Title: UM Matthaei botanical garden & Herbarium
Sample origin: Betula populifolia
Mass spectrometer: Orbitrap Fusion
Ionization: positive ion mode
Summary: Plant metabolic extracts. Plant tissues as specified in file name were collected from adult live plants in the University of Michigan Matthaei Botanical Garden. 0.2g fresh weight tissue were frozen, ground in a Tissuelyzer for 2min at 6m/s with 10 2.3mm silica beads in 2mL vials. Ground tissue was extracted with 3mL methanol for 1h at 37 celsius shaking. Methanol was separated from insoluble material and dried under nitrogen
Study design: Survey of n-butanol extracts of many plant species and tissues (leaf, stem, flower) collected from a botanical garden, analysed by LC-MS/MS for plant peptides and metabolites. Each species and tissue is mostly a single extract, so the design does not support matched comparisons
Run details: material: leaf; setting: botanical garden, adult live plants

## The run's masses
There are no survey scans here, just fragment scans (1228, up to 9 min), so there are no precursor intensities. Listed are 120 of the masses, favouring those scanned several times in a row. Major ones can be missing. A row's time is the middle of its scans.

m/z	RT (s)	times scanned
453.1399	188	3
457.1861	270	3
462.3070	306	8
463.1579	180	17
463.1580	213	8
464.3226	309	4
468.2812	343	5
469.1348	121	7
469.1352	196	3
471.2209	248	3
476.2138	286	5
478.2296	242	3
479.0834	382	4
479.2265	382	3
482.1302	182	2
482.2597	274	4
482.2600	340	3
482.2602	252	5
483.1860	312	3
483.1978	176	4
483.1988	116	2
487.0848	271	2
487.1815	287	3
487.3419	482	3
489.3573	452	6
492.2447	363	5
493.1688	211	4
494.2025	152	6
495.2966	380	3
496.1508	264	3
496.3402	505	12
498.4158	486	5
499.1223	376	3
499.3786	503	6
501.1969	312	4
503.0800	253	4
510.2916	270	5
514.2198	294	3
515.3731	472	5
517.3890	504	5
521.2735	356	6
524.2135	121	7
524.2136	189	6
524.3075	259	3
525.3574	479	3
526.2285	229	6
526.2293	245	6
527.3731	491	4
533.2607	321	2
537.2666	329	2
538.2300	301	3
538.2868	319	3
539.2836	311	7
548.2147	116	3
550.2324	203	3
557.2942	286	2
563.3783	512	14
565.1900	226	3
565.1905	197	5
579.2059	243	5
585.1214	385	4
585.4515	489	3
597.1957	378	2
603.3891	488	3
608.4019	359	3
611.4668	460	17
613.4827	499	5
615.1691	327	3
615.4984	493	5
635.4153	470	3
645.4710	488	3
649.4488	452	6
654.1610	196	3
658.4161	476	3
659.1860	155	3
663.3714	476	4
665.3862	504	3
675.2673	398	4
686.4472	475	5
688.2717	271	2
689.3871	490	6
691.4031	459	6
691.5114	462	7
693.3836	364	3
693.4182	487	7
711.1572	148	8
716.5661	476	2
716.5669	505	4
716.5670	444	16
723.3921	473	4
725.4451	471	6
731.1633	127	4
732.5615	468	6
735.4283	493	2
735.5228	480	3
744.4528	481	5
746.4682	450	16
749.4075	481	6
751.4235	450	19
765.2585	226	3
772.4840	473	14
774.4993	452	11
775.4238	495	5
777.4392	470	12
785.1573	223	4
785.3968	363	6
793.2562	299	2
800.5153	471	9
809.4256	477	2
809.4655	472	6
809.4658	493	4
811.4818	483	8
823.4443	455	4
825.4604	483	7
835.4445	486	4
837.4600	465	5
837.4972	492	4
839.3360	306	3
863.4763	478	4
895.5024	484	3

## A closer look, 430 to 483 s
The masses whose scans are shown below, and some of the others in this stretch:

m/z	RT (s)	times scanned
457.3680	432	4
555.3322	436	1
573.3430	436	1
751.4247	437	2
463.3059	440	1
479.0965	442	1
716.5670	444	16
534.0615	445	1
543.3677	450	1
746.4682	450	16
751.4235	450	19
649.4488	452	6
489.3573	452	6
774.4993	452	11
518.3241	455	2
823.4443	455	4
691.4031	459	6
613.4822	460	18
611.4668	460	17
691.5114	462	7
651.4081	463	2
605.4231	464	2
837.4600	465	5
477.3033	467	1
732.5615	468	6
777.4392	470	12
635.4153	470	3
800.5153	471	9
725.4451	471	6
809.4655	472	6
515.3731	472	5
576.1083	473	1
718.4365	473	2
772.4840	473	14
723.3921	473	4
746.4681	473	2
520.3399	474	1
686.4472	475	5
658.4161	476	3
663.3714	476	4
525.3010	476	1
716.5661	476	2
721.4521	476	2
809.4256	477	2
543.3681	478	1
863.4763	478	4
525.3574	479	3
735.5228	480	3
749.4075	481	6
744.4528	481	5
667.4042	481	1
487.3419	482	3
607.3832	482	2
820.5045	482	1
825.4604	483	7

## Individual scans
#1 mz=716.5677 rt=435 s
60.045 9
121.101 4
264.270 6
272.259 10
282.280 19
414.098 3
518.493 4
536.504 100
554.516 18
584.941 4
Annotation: Fragments: 554.516 C34H68NO4+, 536.504 C34H66NO3+, 282.280 C18H36NO+, 272.259 C16H34NO2+. Ion formula C40H78NO9+; adduct and structure open. Estimated probability 0.99.

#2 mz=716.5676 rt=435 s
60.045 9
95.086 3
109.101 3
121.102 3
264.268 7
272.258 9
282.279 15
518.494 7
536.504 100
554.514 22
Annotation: Assigned product ions: 554.514 C34H68NO4+, 536.504 C34H66NO3+, 282.279 C18H36NO+. Ion formula C40H78NO9+; adduct and structure open. Estimated probability 0.99.

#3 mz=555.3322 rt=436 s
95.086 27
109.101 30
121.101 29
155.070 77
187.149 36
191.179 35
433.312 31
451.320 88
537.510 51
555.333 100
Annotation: Assigned product ions: 451.320 C30H43O3+, 155.070 C8H11O3+. Ion formula probably C33H47O7+. Estimated probability 0.58.

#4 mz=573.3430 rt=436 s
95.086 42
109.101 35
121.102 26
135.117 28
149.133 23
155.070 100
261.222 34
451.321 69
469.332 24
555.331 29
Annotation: Ion formula probably C33H49O8+. Estimated probability 0.59.

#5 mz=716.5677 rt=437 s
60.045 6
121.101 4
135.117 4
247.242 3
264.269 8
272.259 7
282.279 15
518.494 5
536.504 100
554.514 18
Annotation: Fragment formulas: 554.514 C34H68NO4+, 536.504 C34H66NO3+, 282.279 C18H36NO+. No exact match. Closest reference: HexCer 34:0;O4 ([M+H]+ 734.5777), shifted by -18.0106 (-H2O). Ion formula C40H78NO9+. The formula is firmer than the structure.

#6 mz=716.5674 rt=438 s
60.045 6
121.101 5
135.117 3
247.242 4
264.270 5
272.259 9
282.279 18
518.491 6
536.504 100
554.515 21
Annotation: Peaks explained: 536.504 C34H66NO3+, 282.279 C18H36NO+. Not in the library, but it fragments like HexCer 34:0;O4 offset by -18.0106 = -H2O. That gives C40H78NO9+. Most simply water lost: an anhydro form, or an in-source dehydration ion of the same compound, position undetermined. The scaffold is a hypothesis.

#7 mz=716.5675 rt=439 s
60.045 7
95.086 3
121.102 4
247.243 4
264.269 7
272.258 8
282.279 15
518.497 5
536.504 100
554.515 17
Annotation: Fragment formulas: 536.504 C34H66NO3+, 282.279 C18H36NO+, 272.258 C16H34NO2+. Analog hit: HexCer 34:0;O4 | [M+H]+ | delta -18.0106 | -H2O. That gives C40H78NO9+. Likely change: water lost: an anhydro form, or an in-source dehydration ion of the same compound. The formula is firmer than the structure.

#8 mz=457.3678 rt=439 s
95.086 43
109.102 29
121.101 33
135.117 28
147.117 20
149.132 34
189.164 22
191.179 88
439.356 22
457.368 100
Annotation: Assigned ions: 191.179 C14H23+, 149.132 C11H17+, 121.101 C9H13+, 95.086 C7H11+. Ion C30H49O3+, likely [M+H]+ of C30H48O3; structure open. Estimated probability 0.91.

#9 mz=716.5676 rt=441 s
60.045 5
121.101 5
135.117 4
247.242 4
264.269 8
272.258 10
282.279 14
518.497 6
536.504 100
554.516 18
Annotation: Fragments: 554.516 C34H68NO4+, 536.504 C34H66NO3+. Ion formula C40H78NO9+; adduct and structure open. Estimated probability 0.99. Likely class: Sphingolipids.

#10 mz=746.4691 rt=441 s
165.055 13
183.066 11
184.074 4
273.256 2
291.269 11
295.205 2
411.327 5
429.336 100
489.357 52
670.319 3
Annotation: Assigned ions: 489.357 C30H49O5+, 429.336 C28H45O3+, 165.055 C9H9O3+. Ion C38H68NO13+, likely [M+NH4]+ of C38H64O13; structure open. Estimated probability 0.97.

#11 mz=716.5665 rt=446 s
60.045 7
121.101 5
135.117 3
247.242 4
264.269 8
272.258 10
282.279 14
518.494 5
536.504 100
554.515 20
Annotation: Peaks explained: 554.515 C34H68NO4+, 536.504 C34H66NO3+, 282.279 C18H36NO+. Ion formula C40H78NO9+; adduct and structure open. Estimated probability 0.99.

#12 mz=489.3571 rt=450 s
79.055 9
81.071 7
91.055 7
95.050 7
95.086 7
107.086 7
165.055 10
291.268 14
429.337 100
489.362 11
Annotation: Peaks explained: 429.337 C28H45O3+, 291.268 C20H35O+, 165.055 C9H9O3+. Ion formula C30H49O5+; adduct and structure open. Estimated probability 0.99.

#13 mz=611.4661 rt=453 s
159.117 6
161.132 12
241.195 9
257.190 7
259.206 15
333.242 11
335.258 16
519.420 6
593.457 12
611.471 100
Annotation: Fragment formulas: 335.258 C21H35O3+, 259.206 C18H27O+. Ion formula C39H63O5+; adduct and structure open. Estimated probability 0.99.

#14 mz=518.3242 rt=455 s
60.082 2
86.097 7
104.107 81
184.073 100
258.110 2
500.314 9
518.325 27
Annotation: Peaks explained: 500.314 C26H47NO6P+, 184.073 C5H15NO4P+, 104.107 C5H14NO+. Level 3: LPC 18:3 | C26H48NO7P | [M+H]+.

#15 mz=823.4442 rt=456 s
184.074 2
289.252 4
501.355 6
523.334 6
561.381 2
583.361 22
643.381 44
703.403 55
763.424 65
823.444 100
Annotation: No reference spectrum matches. No confident formula. Precursor loses C2H4O2 to 763.424, C6H12O6 to 643.381.

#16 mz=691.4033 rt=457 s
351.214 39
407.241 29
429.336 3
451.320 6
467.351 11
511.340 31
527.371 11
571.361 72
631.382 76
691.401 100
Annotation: Fragment formulas: 631.382 C34H56NaO9+, 571.361 C32H52NaO7+. Ion C36H60NaO11+, likely [M+Na]+ of C36H60O11; structure open. Estimated probability 0.97.

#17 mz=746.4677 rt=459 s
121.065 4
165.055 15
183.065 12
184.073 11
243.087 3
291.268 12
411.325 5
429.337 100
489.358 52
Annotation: Ion C38H68NO13+, likely [M+NH4]+ of C38H64O13; structure open. Estimated probability 0.98.

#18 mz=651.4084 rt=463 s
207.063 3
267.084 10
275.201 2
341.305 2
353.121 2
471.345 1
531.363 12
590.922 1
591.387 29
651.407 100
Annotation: Assigned product ions: 591.387 C32H56NaO8+, 267.084 C11H16NaO6+. Ion formula probably C34H60NaO10+. Estimated probability 0.51.

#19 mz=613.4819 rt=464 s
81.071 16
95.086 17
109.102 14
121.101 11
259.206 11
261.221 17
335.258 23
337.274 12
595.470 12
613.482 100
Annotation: Assigned product ions: 335.258 C21H35O3+, 261.221 C18H29O+. Ion C39H65O5+, likely [M+H]+ of C39H64O5; structure open. Estimated probability 0.98.

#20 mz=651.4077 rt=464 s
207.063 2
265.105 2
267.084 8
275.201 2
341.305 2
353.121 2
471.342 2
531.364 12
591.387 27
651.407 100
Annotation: Assigned product ions: 591.387 C32H56NaO8+, 531.364 C30H52NaO6+, 353.121 C15H22NaO8+, 341.305 C21H41O3+, 275.201 C18H27O2+, 267.084 C11H16NaO6+. Ion formula probably C34H60NaO10+. Estimated probability 0.51.

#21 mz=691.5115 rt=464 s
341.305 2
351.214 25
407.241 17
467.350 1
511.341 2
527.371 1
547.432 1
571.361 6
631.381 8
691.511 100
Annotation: Ion C39H72NaO8+, likely [M+Na]+ of C39H72O8; structure open. A better scan would help confirm this. Estimated probability 0.78.

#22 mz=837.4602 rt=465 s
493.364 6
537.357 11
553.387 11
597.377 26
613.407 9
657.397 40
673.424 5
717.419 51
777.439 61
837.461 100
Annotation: Peaks explained: 777.439 C40H66NaO13+, 717.419 C38H62NaO11+, 657.397 C36H58NaO9+, 597.377 C34H54NaO7+. Ion C42H70NaO15+, likely [M+Na]+ of C42H70O15; structure open. Estimated probability 0.74.

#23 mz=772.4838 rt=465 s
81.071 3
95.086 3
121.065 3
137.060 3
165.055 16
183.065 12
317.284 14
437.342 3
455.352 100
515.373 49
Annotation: Fragments: 515.373 C32H51O5+, 455.352 C30H47O3+, 317.284 C22H37O+, 183.065 C9H11O4+, 165.055 C9H9O3+. Ion C40H70NO13+, likely [M+NH4]+ of C40H66O13; structure open. Estimated probability 0.96.

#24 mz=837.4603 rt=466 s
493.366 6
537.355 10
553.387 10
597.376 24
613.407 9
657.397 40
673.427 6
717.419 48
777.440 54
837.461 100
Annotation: Peaks explained: 717.419 C38H62NaO11+, 657.397 C36H58NaO9+, 597.376 C34H54NaO7+. Ion C42H70NaO15+, likely [M+Na]+ of C42H70O15; structure open. Estimated probability 0.74.

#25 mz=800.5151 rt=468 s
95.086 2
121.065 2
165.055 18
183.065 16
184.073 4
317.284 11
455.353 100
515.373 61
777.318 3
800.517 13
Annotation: Ion formula probably C42H74NO13+. A better scan would help confirm this. Estimated probability 0.68.

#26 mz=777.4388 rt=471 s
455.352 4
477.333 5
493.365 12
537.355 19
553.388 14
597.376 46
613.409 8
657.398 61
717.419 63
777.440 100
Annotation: Appears at about the same time as scan 23, and the two masses fit one molecule, C40H66O13, as [M+NH4]+ there and [M+Na]+ here. The ion is then C40H66NaO13+.

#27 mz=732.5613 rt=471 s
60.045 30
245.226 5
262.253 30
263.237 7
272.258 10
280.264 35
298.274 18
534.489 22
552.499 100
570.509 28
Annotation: Assigned ions: 552.499 C34H66NO4+, 280.264 C18H34NO+, 262.253 C18H32N+, 60.045 C2H6NO+. Ion C40H78NO10+, likely [M+H]+ of C40H77NO10; structure open. Estimated probability 0.99.

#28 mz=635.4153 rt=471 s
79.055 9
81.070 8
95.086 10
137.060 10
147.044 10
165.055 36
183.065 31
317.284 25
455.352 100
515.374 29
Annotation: Assigned product ions: 455.352 C30H47O3+, 165.055 C9H9O3+. Ion formula C36H59O9+; adduct and structure open. Estimated probability 0.99.

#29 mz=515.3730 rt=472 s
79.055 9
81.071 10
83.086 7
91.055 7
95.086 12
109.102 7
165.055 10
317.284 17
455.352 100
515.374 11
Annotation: Assigned ions: 455.352 C30H47O3+, 317.284 C22H37O+, 165.055 C9H9O3+, 95.086 C7H11+, 81.071 C6H9+, 79.055 C6H7+. Ion formula C32H51O5+; adduct and structure open. Estimated probability 0.98.

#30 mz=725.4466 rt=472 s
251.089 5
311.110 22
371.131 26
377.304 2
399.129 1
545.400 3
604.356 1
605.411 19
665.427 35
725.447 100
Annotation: Ion formula probably C38H62N4NaO8+. Estimated probability 0.51.

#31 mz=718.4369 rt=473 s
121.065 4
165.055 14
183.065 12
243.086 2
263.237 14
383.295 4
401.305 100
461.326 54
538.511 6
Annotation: Ion C36H64NO13+, likely [M+NH4]+ of C36H60O13; structure open. Another ion of the same compound would help confirm this. Estimated probability 0.78.

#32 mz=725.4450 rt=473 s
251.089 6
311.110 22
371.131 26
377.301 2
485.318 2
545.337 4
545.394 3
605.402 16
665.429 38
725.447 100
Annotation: Assigned product ions: 377.301 C19H41N2O5+, 311.110 C13H20NaO7+. Ion formula probably C38H62N4NaO8+. Estimated probability 0.51.

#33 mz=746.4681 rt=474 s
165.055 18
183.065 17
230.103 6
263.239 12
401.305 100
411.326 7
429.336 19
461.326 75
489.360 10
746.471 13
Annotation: Ion formula probably C38H68NO13+. Another ion of the same compound would help confirm this. Estimated probability 0.64.

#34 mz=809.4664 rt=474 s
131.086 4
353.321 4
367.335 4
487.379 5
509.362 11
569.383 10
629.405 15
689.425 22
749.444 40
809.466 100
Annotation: Assigned ions: 749.444 C39H66NaO12+, 629.405 C35H58NaO8+, 509.362 C31H50NaO4+. Ion C41H70NaO14+, likely [M+Na]+ of C41H70O14; structure open. Estimated probability 0.83.

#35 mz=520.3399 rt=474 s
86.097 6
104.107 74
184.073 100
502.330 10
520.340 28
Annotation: Assigned product ions: 502.330 C26H49NO6P+, 184.073 C5H15NO4P+, 104.107 C5H14NO+, 86.097 C5H12N+. Lipid: LPC 18:2 (C26H50NO7P, [M+H]+). The chain is known only by its carbons and double bonds.

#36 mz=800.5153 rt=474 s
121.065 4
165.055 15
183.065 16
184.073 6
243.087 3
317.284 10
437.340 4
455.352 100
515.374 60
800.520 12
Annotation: Ion C42H74NO13+, likely [M+NH4]+ of C42H70O13; structure open. A better scan would help confirm this. Estimated probability 0.75.

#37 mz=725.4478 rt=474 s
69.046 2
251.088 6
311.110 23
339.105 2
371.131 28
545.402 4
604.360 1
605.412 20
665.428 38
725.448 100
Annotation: Assigned ions: 311.110 C13H20NaO7+, 69.046 C3H5N2+. Ion formula probably C38H62N4NaO8+. Estimated probability 0.51.

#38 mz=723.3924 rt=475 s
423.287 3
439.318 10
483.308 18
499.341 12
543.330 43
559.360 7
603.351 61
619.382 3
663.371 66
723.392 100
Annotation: Elutes with scan 31, and together they fit one molecule, C36H60O13, as [M+NH4]+ there and [M+Na]+ here. The ion is then C36H60NaO13+.

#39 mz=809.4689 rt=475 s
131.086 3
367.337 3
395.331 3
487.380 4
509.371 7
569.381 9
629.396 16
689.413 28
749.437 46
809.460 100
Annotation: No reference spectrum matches. No confident formula. By mass alone: 131.086 C10H11+.

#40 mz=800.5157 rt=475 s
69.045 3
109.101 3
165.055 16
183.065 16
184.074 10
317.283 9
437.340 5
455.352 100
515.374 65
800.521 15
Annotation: Ion C42H74NO13+, likely [M+NH4]+ of C42H70O13; structure open. A better scan would help confirm this. Estimated probability 0.83.

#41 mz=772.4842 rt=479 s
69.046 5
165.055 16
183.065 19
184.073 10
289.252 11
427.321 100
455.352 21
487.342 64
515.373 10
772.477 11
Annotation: Ion C40H70NO13+, likely [M+NH4]+ of C40H66O13; structure open. A better scan would help confirm this. Estimated probability 0.88.

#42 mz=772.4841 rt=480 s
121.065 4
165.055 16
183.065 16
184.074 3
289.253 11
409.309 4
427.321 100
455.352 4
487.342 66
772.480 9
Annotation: Ion formula probably C40H70NO13+. A better scan would help confirm this. Estimated probability 0.69.

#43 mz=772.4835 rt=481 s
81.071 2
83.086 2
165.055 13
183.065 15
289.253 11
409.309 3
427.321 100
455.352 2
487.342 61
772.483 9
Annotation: Ion formula probably C40H70NO13+. A better scan would help confirm this. Estimated probability 0.63.

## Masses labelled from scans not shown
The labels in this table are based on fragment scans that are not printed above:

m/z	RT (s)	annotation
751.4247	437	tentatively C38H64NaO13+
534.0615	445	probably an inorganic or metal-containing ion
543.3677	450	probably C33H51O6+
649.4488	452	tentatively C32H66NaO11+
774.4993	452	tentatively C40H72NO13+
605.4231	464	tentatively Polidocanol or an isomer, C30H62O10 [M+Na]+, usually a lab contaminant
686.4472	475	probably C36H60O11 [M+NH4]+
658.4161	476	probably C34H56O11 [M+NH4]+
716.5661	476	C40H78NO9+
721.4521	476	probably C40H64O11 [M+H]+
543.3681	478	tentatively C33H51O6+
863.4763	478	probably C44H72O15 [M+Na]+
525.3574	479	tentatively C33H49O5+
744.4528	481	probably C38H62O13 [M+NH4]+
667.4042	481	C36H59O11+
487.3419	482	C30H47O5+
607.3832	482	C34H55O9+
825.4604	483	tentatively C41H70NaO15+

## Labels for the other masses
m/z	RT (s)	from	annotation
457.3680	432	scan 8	probably C30H48O3 [M+H]+
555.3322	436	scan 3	tentatively C33H47O7+
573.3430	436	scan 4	tentatively C33H49O8+
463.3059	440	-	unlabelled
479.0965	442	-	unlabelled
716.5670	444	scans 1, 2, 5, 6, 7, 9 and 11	C40H78NO9+
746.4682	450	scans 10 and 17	probably C38H64O13 [M+NH4]+
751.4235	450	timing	probably [M+Na]+ of the molecule that gives 746.4682 (C38H64O13)
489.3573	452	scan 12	C30H49O5+
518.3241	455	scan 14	LPC 18:3, C26H48NO7P [M+H]+
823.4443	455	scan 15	unlabelled
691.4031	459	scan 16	probably C36H60O11 [M+Na]+
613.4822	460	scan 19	probably C39H64O5 [M+H]+
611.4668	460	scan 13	C39H63O5+
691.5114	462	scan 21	probably C39H72O8 [M+Na]+
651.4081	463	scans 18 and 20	tentatively C34H60NaO10+
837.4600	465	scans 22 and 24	probably C42H70O15 [M+Na]+
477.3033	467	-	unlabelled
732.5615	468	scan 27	probably C40H77NO10 [M+H]+
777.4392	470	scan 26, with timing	probably [M+Na]+ of the molecule that gives 772.4840 (C40H66O13)
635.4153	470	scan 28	C36H59O9+
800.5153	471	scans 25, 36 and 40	probably C42H70O13 [M+NH4]+
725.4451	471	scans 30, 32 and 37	tentatively C38H62N4NaO8+
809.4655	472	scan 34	probably C41H70O14 [M+Na]+
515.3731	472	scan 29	C32H51O5+
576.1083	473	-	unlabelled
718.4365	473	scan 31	probably C36H60O13 [M+NH4]+
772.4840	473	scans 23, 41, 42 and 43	probably C40H66O13 [M+NH4]+
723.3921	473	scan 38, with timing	probably [M+Na]+ of the molecule that gives 718.4365 (C36H60O13)
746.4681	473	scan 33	tentatively C38H68NO13+
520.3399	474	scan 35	LPC 18:2, C26H50NO7P [M+H]+
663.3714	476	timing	probably [M+Na]+ of the molecule that gives 658.4161 (C34H56O11)
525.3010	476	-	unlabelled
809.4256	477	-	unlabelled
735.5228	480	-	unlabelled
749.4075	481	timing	probably [M+Na]+ of the molecule that gives 744.4528 (C38H62O13)
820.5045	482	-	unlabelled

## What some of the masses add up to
- At 450 s, 2 masses probably come from one molecule, C38H64O13: 746.4682 [M+NH4]+ and 751.4235 [M+Na]+.
- At 473 s, 2 masses probably come from one molecule, C36H60O13: 718.4365 [M+NH4]+ and 723.3921 [M+Na]+.
- At 473 s, 2 masses probably come from one molecule, C40H66O13: 772.4840 [M+NH4]+ and 777.4392 [M+Na]+.
- At 476 s, 2 masses probably come from one molecule, C34H56O11: 658.4161 [M+NH4]+ and 663.3714 [M+Na]+.
- At 481 s, 2 masses probably come from one molecule, C38H62O13: 744.4528 [M+NH4]+ and 749.4075 [M+Na]+.